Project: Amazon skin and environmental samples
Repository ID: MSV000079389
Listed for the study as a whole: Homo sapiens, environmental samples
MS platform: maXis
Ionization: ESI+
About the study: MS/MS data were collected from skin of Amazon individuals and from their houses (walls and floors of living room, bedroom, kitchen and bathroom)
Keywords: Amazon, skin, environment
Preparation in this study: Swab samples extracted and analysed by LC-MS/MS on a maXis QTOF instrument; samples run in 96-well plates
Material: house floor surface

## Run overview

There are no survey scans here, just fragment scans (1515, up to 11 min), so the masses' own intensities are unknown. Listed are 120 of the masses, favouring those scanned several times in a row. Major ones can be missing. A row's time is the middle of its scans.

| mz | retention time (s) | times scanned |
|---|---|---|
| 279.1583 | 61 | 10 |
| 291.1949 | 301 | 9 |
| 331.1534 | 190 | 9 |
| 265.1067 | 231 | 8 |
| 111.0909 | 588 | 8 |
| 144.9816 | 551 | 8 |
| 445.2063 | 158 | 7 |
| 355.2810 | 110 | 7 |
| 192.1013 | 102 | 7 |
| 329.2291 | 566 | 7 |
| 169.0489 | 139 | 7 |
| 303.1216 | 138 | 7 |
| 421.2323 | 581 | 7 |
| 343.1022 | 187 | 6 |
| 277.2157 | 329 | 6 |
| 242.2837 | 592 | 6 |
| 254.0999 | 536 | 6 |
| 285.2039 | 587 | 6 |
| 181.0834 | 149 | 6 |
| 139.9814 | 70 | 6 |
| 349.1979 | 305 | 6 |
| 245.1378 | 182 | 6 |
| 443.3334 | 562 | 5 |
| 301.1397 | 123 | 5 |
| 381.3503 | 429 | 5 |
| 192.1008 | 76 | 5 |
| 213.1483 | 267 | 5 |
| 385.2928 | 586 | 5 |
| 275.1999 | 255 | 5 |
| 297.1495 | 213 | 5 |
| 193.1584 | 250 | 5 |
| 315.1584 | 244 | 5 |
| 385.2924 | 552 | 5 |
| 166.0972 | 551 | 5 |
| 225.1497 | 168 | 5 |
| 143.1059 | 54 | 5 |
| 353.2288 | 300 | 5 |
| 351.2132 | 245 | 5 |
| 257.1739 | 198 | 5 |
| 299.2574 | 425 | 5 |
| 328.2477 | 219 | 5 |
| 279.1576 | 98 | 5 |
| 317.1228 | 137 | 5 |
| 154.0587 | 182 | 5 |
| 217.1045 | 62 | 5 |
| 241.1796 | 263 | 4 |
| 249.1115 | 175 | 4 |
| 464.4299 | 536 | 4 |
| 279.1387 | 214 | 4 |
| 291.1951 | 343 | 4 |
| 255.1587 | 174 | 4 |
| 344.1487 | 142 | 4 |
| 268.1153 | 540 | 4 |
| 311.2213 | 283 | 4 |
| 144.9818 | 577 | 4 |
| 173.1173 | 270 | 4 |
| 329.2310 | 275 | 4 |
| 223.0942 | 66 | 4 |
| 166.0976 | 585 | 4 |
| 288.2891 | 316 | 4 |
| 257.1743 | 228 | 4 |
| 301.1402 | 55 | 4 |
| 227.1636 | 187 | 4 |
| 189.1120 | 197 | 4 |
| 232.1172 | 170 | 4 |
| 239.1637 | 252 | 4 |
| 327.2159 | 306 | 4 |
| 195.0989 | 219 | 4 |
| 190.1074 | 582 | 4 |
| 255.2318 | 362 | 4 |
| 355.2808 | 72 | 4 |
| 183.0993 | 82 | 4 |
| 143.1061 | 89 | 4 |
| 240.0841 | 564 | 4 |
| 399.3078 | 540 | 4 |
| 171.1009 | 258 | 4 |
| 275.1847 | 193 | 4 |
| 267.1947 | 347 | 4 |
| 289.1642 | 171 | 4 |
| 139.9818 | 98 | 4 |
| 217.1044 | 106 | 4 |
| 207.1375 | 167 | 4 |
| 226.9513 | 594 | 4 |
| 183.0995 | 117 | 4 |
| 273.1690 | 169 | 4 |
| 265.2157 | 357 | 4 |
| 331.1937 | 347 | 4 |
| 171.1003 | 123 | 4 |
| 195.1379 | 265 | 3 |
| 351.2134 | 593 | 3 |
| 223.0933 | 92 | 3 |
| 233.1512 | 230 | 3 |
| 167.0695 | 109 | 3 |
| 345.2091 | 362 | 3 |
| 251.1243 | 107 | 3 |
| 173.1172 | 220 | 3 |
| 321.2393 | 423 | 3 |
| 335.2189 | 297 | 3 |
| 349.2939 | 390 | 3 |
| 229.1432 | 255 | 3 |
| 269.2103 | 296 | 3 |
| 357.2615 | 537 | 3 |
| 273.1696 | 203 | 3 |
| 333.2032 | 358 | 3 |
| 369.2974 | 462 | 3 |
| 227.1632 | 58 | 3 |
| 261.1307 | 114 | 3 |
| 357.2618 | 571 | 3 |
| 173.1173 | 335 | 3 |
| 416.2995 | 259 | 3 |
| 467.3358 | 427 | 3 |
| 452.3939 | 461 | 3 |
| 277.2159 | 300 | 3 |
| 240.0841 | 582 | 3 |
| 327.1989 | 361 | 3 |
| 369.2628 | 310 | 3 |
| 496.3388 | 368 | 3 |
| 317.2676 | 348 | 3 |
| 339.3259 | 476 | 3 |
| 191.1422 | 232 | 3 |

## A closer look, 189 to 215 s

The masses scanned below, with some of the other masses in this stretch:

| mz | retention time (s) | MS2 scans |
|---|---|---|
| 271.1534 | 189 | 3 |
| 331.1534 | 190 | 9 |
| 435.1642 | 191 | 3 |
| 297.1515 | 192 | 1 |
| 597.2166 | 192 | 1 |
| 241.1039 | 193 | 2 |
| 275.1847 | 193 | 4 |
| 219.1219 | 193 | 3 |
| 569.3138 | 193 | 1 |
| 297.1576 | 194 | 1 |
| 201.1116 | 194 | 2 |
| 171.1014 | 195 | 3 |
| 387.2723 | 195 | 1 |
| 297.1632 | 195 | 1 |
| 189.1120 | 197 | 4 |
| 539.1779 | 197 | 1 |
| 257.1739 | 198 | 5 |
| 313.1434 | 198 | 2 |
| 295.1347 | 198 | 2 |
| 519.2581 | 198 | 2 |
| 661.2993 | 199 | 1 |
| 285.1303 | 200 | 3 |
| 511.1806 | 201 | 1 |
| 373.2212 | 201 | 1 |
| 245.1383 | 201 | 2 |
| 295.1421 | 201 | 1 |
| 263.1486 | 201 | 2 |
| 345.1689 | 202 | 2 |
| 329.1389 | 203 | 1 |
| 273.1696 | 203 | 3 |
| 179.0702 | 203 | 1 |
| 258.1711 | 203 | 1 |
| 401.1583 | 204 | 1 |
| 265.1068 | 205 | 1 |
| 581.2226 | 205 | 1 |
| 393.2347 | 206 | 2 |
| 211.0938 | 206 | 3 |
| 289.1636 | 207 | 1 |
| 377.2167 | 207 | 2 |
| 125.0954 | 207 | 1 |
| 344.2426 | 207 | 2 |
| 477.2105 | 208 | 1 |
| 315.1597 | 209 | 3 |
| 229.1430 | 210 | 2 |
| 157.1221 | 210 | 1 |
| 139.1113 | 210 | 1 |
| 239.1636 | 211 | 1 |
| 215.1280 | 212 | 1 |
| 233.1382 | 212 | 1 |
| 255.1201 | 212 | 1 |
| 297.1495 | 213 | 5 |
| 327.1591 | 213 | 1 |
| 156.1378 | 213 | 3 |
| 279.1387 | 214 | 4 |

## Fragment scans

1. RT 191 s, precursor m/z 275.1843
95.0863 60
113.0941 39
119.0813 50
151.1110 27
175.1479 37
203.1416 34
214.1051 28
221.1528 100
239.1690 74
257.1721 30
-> Best ion formula, uncertain: C14H27O5+. A better scan would help confirm this. Some main peaks are unassigned, so the spectrum may be mixed.

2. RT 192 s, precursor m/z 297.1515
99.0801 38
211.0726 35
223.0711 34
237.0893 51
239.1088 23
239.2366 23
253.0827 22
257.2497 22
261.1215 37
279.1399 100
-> Mass differences fit H2O to 279.1399. No formula scored well. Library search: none.

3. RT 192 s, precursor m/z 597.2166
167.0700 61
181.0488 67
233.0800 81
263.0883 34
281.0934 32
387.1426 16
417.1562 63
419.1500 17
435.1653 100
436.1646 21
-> Best ion formula, uncertain: C28H37O14+.
Ranked candidates for C28H36O14 [M+H]+: COc1cc(C(=O)C2COC(c3cc(OC)c(OC4OC(CO)C(O)C(O)C4O)c(OC)c3)C2CO)cc(OC)c1O 0.13; COc1cc(C(=O)C2COC(c3cc(OC)c(O)c(OC)c3)C2COC2OC(CO)C(O)C(O)C2O)cc(OC)c1O 0.07; not listed 0.80
Peak assignments: 435.1653 = C22H27O9+; 419.1500 = C25H23O6+; 417.1562 = C22H25O8+; 387.1426 = C21H23O7+; 233.0800 = C13H13O4+; 181.0488 = C9H9O4+; 167.0700 = C9H11O3+

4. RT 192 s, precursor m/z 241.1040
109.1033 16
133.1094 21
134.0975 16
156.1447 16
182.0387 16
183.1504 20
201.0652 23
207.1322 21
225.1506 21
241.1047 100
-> Best ion formula, uncertain: C10H18NaO5+. Another ion of the same compound would help confirm this. Some main peaks are unassigned, so the spectrum may be mixed.

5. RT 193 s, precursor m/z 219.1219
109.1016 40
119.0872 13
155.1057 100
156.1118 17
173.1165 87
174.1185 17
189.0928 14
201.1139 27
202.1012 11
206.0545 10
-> Best ion formula, uncertain: C10H19O5+.
Peak assignments: 173.1165 = C9H17O3+ (CH2O2 lost); 155.1057 = C9H15O2+ (CH2O2 + H2O lost); 109.1016 = C8H13+

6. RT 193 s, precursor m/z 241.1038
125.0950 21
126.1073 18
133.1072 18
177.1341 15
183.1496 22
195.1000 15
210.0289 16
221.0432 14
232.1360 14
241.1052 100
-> Best ion formula, uncertain: C10H18NaO5+. Another ion of the same compound would help confirm this. Some main peaks are unassigned, so the spectrum may be mixed.

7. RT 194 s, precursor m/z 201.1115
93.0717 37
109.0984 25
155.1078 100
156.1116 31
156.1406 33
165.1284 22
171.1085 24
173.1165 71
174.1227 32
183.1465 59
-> Best ion formula, uncertain: C10H17O4+. Some main peaks are unassigned, so the spectrum may be mixed.

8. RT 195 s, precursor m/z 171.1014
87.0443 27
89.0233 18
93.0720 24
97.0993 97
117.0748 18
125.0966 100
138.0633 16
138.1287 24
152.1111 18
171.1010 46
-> Ion formula C9H15O3+; adduct and structure open. Some main peaks are unassigned, so the spectrum may be mixed.

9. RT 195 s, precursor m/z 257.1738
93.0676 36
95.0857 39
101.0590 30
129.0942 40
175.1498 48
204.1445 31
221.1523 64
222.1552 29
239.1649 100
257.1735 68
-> Best ion formula, uncertain: C14H25O4+. A better scan would help confirm this.

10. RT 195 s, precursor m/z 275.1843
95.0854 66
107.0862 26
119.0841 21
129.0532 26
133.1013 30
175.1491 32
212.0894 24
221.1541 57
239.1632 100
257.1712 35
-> Best ion formula, uncertain: C14H27O5+.

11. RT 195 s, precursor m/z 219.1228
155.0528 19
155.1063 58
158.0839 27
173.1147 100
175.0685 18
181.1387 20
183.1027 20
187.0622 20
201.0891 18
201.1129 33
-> Ion C10H19O5+, likely [M+H]+ of C10H18O5; structure open. Some main peaks are unassigned, so the spectrum may be mixed.

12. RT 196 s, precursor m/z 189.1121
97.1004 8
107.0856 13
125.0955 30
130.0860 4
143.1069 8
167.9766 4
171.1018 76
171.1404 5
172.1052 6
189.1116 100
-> Tentatively Azelaic acid, O=C(O)CCCCCCCC(=O)O (C9H16O4, [M+H]+). Likely class: Fatty Acyls.
Ranked candidates for C9H16O4 [M+H]+: Azelaic acid, O=C(O)CCCCCCCC(=O)O 0.65; not listed 0.35
Peak assignments: 189.1116 = C9H17O4+ (precursor); 171.1018 = C9H15O3+ (H2O lost); 143.1069 = C8H15O2+ (CH2O2 lost); 125.0955 = C8H13O+ (CH2O2 + H2O lost); 107.0856 = C8H11+; 97.1004 = C7H13+ (C2H4O4 lost)

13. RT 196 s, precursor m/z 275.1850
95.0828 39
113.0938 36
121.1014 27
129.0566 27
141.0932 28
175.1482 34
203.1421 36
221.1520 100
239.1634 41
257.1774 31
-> Best ion formula, uncertain: C14H27O5+. Some main peaks are unassigned, so the spectrum may be mixed.

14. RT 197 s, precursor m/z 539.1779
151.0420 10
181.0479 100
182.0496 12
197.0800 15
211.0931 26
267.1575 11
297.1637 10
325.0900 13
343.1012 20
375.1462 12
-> Best ion formula, uncertain: C25H31O13+.

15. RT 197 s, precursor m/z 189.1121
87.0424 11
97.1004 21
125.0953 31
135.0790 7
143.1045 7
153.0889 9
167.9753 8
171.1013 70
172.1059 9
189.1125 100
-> Ion formula C9H17O4+; adduct and structure open.
Ranked candidates for C9H16O4 [M+H]+: Azelaic acid, O=C(O)CCCCCCCC(=O)O 0.12; not listed 0.88
Peak assignments: 189.1125 = C9H17O4+ (precursor); 171.1013 = C9H15O3+ (H2O lost); 125.0953 = C8H13O+ (CH2O2 + H2O lost); 97.1004 = C7H13+ (C2H4O4 lost)

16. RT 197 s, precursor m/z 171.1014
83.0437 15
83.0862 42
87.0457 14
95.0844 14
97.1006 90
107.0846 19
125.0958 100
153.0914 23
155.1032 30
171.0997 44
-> Elutes with scan 12, and the two masses fit one molecule, C9H16O4, as [M+H]+ there and [M+H-H2O]+ here. So this ion is probably C9H15O3+.
Peak assignments: 171.0997 = C9H15O3+ (precursor); 153.0914 = C9H13O2+ (H2O lost); 125.0958 = C8H13O+ (CH2O2 lost); 107.0846 = C8H11+ (CH2O2 + H2O lost); 97.1006 = C7H13+ (C2H2O3 lost); 83.0862 = C6H11+ (C3H4O3 lost)

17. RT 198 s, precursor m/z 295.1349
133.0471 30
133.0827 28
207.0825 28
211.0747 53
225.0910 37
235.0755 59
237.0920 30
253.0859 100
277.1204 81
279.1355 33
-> Mass differences fit C6H10O5 to 133.0827. No formula scored well. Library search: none.

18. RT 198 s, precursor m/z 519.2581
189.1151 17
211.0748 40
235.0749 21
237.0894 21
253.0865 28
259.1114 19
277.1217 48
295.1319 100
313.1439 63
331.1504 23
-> Best ion formula, uncertain: C28H39O9+.
Peak assignments: 313.1439 = C19H21O4+; 295.1319 = C19H19O3+; 277.1217 = C19H17O2+; 259.1114 = C19H15O+; 253.0865 = C16H13O3+; 235.0749 = C16H11O2+; 211.0748 = C14H11O2+

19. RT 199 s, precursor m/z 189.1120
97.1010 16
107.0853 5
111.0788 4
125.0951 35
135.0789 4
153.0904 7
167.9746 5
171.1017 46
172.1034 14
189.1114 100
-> [M+H]+ of C9H16O4; a weak lead is Azelaic acid, O=C(O)CCCCCCCC(=O)O or something close to it. Likely class: Fatty Acyls.
Ranked candidates for C9H16O4 [M+H]+: Azelaic acid, O=C(O)CCCCCCCC(=O)O 0.34; not listed 0.66
Peak assignments: 189.1114 = C9H17O4+ (precursor); 171.1017 = C9H15O3+ (H2O lost); 153.0904 = C9H13O2+ (2 H2O lost); 125.0951 = C8H13O+ (CH2O2 + H2O lost); 107.0853 = C8H11+; 97.1010 = C7H13+ (C2H4O4 lost)

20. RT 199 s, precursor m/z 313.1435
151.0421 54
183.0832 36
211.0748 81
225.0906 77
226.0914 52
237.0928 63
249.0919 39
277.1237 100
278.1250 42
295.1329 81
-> Ion C19H21O4+, likely [M+H]+ of C19H20O4; structure open.

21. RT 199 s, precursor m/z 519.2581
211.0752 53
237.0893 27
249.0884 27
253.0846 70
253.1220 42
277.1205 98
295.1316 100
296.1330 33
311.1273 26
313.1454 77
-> Best ion formula, uncertain: C28H39O9+.
Peak assignments: 313.1454 = C19H21O4+; 311.1273 = C19H19O4+; 295.1316 = C19H19O3+; 253.1220 = C17H17O2+; 253.0846 = C16H13O3+; 211.0752 = C14H11O2+

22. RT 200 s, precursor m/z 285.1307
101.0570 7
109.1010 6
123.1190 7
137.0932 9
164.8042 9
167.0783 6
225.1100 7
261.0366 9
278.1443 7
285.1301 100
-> Ion formula C12H22NaO6+; adduct and structure open. Another ion of the same compound would help confirm this.

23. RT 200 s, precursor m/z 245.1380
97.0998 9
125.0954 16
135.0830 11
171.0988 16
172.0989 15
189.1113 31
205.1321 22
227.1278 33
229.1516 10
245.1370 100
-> Ion formula C12H21O5+; adduct and structure open.

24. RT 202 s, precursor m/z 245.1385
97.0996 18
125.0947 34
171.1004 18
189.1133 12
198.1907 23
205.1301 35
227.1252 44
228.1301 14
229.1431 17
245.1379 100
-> Best ion formula, uncertain: C12H21O5+.

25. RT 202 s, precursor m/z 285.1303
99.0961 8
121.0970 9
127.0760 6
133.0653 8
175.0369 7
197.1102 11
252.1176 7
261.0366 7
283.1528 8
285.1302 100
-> Ion formula C12H22NaO6+; adduct and structure open. Another ion of the same compound would help confirm this.

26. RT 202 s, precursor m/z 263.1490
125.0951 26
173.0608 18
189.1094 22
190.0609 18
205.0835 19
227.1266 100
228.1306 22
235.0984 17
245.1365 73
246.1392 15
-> Ion C12H23O6+, likely [M+H]+ of C12H22O6; structure open.

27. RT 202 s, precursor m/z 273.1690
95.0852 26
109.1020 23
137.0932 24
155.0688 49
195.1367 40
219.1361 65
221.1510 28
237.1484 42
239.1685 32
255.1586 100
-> Best ion formula, uncertain: C14H25O5+. A better scan would help confirm this. Some main peaks are unassigned, so the spectrum may be mixed.

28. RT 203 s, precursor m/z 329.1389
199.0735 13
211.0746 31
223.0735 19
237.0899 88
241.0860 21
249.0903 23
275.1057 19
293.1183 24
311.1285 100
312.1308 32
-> Ion C19H21O5+, likely [M+H]+ of C19H20O5; structure open.
Peak assignments: 311.1285 = C19H19O4+ (H2O lost); 293.1183 = C19H17O3+ (2 H2O lost); 275.1057 = C19H15O2+ (3 H2O lost); 249.0903 = C17H13O2+; 241.0860 = C15H13O3+ (C4H8O2 lost); 237.0899 = C16H13O2+ (C3H8O3 lost); 211.0746 = C14H11O2+

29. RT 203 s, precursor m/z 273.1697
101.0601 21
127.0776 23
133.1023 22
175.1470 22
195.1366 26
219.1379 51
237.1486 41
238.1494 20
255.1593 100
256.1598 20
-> Best ion formula, uncertain: C14H25O5+.

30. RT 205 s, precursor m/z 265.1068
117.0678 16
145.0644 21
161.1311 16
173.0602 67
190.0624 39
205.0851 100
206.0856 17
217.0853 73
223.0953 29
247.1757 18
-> Ion formula C14H17O5+; adduct and structure open.
Peak assignments: 223.0953 = C12H15O4+ (C2H2O lost); 217.0853 = C13H13O3+ (CH4O2 lost); 205.0851 = C12H13O3+ (C2H4O2 lost); 190.0624 = C11H10O3+•; 173.0602 = C11H9O2+ (C3H8O3 lost); 145.0644 = C10H9O+

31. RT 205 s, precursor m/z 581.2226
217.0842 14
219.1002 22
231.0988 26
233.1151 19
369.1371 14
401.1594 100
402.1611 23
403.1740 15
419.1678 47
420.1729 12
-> Mass differences fit C6H10O5 to 419.1678, C6H12O6 to 401.1594. No formula scored well. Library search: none.

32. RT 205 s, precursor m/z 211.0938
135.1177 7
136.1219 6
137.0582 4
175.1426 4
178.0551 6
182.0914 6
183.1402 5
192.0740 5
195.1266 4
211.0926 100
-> Best ion formula, uncertain: C9H16NaO4+. A better scan would help confirm this.

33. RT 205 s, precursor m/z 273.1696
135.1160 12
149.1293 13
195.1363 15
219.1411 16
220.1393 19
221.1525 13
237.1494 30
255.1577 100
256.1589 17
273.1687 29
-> Best ion formula, uncertain: C14H25O5+.
Peak assignments: 273.1687 = C14H25O5+ (precursor); 255.1577 = C14H23O4+ (H2O lost); 237.1494 = C14H21O3+ (2 H2O lost); 135.1160 = C10H15+

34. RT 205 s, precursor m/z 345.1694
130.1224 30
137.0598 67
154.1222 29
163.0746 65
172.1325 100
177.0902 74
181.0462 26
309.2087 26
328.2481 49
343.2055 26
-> Ion C20H25O5+, likely [M+H]+ of C20H24O5; structure open. Some main peaks are unassigned, so the spectrum may be mixed.

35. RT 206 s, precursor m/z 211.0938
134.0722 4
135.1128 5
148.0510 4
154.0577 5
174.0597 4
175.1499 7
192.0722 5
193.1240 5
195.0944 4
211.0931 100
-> Best ion formula, uncertain: C9H16NaO4+. A better scan would help confirm this.

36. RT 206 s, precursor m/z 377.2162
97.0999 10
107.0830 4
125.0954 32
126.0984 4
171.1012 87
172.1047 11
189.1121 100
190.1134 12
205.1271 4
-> Ion formula C18H33O8+; adduct and structure open. Likely class: Fatty Acyls.
Peak assignments: 189.1121 = C9H17O4+; 171.1012 = C9H15O3+; 125.0954 = C8H13O+

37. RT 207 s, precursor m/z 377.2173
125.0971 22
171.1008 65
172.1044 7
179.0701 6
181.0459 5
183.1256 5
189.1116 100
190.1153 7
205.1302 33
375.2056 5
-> Ion formula C18H33O8+; adduct and structure open.
Peak assignments: 189.1116 = C9H17O4+; 179.0701 = C10H11O3+; 171.1008 = C9H15O3+; 125.0971 = C8H13O+

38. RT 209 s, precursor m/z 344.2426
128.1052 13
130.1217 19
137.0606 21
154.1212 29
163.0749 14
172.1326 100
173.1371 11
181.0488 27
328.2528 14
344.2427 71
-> Best ion formula, uncertain: C18H34NO5+.
Peak assignments: 344.2427 = C18H34NO5+ (precursor); 181.0488 = C9H9O4+; 172.1326 = C9H18NO2+; 163.0749 = C10H11O2+; 137.0606 = C8H9O2+; 130.1217 = C7H16NO+

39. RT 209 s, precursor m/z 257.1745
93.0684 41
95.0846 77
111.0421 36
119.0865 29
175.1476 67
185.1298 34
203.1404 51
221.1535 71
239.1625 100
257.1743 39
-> Best ion formula, uncertain: C14H25O4+. Another ion of the same compound would help confirm this.

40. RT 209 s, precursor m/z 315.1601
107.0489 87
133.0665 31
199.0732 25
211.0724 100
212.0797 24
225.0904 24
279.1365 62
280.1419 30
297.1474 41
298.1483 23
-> Ion C19H23O4+, likely [M+H]+ of C19H22O4; structure open. Some main peaks are unassigned, so the spectrum may be mixed.

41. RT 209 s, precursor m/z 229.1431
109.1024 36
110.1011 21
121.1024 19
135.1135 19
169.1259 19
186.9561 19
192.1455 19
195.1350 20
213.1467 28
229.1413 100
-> No formula scored well. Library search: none.

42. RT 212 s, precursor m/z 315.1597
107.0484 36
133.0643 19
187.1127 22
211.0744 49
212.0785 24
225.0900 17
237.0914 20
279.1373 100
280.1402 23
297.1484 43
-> Ion formula C19H23O4+; adduct and structure open.
Peak assignments: 297.1484 = C19H21O3+ (H2O lost); 279.1373 = C19H19O2+ (2 H2O lost); 237.0914 = C16H13O2+; 225.0900 = C15H13O2+ (C4H10O2 lost); 211.0744 = C14H11O2+; 187.1127 = C13H15O+; 133.0643 = C9H9O+; 107.0484 = C7H7O+

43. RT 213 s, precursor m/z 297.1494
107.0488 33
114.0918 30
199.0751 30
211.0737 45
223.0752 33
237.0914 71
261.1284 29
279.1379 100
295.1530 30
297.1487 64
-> Appears at about the same time as scan 40, and together they fit one molecule, C19H22O4, as [M+H]+ there and [M+H-H2O]+ here. So this ion is probably C19H21O3+.
Ranked candidates for C19H20O3 [M+H]+: CC1CC2=C(O1)c1ccc3c(c1C(=O)C2=O)CCCC3(C)C 0.08; CC1=COC2c3ccc4c(c3C(=O)C(=O)C12)CCCC4(C)C 0.06; C=CCC1=C(O)c2ccc3c(c2C(=O)C1=O)CCCC3(C)C 0.03; acerogenin E, O=C1CCCCc2ccc(O)c(c2)-c2cc(ccc2O)CC1 0.03; not listed 0.80
Peak assignments: 297.1487 = C19H21O3+ (precursor); 279.1379 = C19H19O2+ (H2O lost); 261.1284 = C19H17O+ (2 H2O lost); 237.0914 = C16H13O2+ (C3H8O lost); 223.0752 = C15H11O2+ (C4H10O lost); 199.0751 = C13H11O2+ (C6H10O lost); 107.0488 = C7H7O+

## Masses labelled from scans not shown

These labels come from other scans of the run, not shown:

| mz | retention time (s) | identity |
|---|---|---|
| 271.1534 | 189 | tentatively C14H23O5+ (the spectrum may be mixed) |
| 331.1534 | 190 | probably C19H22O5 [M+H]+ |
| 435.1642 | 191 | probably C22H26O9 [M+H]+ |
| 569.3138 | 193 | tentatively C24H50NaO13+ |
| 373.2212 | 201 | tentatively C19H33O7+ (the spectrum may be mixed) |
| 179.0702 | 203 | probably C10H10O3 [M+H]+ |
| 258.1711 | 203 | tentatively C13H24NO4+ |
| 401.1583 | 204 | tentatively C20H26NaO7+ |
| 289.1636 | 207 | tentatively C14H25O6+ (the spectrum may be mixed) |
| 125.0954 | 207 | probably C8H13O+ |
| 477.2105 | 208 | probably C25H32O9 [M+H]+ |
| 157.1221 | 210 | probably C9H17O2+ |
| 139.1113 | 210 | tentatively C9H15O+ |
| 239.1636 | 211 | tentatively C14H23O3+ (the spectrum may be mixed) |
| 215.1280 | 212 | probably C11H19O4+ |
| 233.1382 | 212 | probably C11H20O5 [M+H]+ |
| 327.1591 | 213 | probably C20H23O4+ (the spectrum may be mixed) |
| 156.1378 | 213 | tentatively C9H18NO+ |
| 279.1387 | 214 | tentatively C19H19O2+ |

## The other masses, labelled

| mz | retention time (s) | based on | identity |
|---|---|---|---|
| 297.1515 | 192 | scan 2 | unlabelled |
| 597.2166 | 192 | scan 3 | tentatively C28H37O14+ |
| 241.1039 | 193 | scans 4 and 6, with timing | probably [M+Na]+ of the molecule that gives 219.1219 (C10H18O5) |
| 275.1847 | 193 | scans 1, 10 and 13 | tentatively C14H27O5+ (the spectrum may be mixed) |
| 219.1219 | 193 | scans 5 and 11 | probably C10H18O5 [M+H]+ (the spectrum may be mixed) |
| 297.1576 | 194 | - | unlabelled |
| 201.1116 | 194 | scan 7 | tentatively C10H17O4+ (the spectrum may be mixed) |
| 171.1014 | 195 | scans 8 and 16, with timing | probably [M+H-H2O]+ of the molecule that gives 189.1120 (tentatively Azelaic acid) |
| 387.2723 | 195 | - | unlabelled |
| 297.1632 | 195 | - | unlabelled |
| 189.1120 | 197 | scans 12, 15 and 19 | tentatively Azelaic acid, C9H16O4 [M+H]+ |
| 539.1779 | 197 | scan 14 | tentatively C25H31O13+ |
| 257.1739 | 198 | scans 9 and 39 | tentatively C14H25O4+ |
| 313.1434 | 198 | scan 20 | probably C19H20O4 [M+H]+ |
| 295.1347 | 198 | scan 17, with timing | probably [M+H-H2O]+ of the molecule that gives 313.1434 (C19H20O4) |
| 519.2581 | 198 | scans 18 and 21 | tentatively C28H39O9+ |
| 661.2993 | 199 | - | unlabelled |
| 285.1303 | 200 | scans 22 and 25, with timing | probably [M+Na]+ of the molecule that gives 263.1486 (C12H22O6) |
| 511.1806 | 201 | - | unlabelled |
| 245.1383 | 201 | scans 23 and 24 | probably C12H21O5+ |
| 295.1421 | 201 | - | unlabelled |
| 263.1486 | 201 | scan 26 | probably C12H22O6 [M+H]+ |
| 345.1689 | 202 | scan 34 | probably C20H24O5 [M+H]+ (the spectrum may be mixed) |
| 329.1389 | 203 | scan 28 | probably C19H20O5 [M+H]+ |
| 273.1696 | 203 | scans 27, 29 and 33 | tentatively C14H25O5+ (the spectrum may be mixed) |
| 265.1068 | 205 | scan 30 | C14H17O5+ |
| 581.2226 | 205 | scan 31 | unlabelled |
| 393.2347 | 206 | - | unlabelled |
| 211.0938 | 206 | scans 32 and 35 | tentatively C9H16NaO4+ |
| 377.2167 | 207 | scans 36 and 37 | C18H33O8+ |
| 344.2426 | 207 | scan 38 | tentatively C18H34NO5+ |
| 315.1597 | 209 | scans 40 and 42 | probably C19H22O4 [M+H]+ (the spectrum may be mixed) |
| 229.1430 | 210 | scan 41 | unlabelled |
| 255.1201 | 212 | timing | probably [M+Na]+ of the molecule that gives 233.1382 (C11H20O5) |
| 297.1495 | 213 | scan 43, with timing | probably [M+H-H2O]+ of the molecule that gives 315.1597 (C19H22O4) |

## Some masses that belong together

- At 193 s, 2 masses probably come from one molecule, C10H18O5: 219.1219 [M+H]+ and 241.1039 [M+Na]+.
- At 197 s, 2 masses probably come from one molecule, tentatively Azelaic acid (C9H16O4): 189.1120 [M+H]+ and 171.1014 [M+H-H2O]+.
- At 198 s, 2 masses probably come from one molecule, C19H20O4: 313.1434 [M+H]+ and 295.1347 [M+H-H2O]+.
- At 201 s, 2 masses probably come from one molecule, C12H22O6: 263.1486 [M+H]+ and 285.1303 [M+Na]+.
- At 209 s, 2 masses probably come from one molecule, C19H22O4: 315.1597 [M+H]+ and 297.1495 [M+H-H2O]+.
- At 212 s, 2 masses probably come from one molecule, C11H20O5: 233.1382 [M+H]+ and 255.1201 [M+Na]+.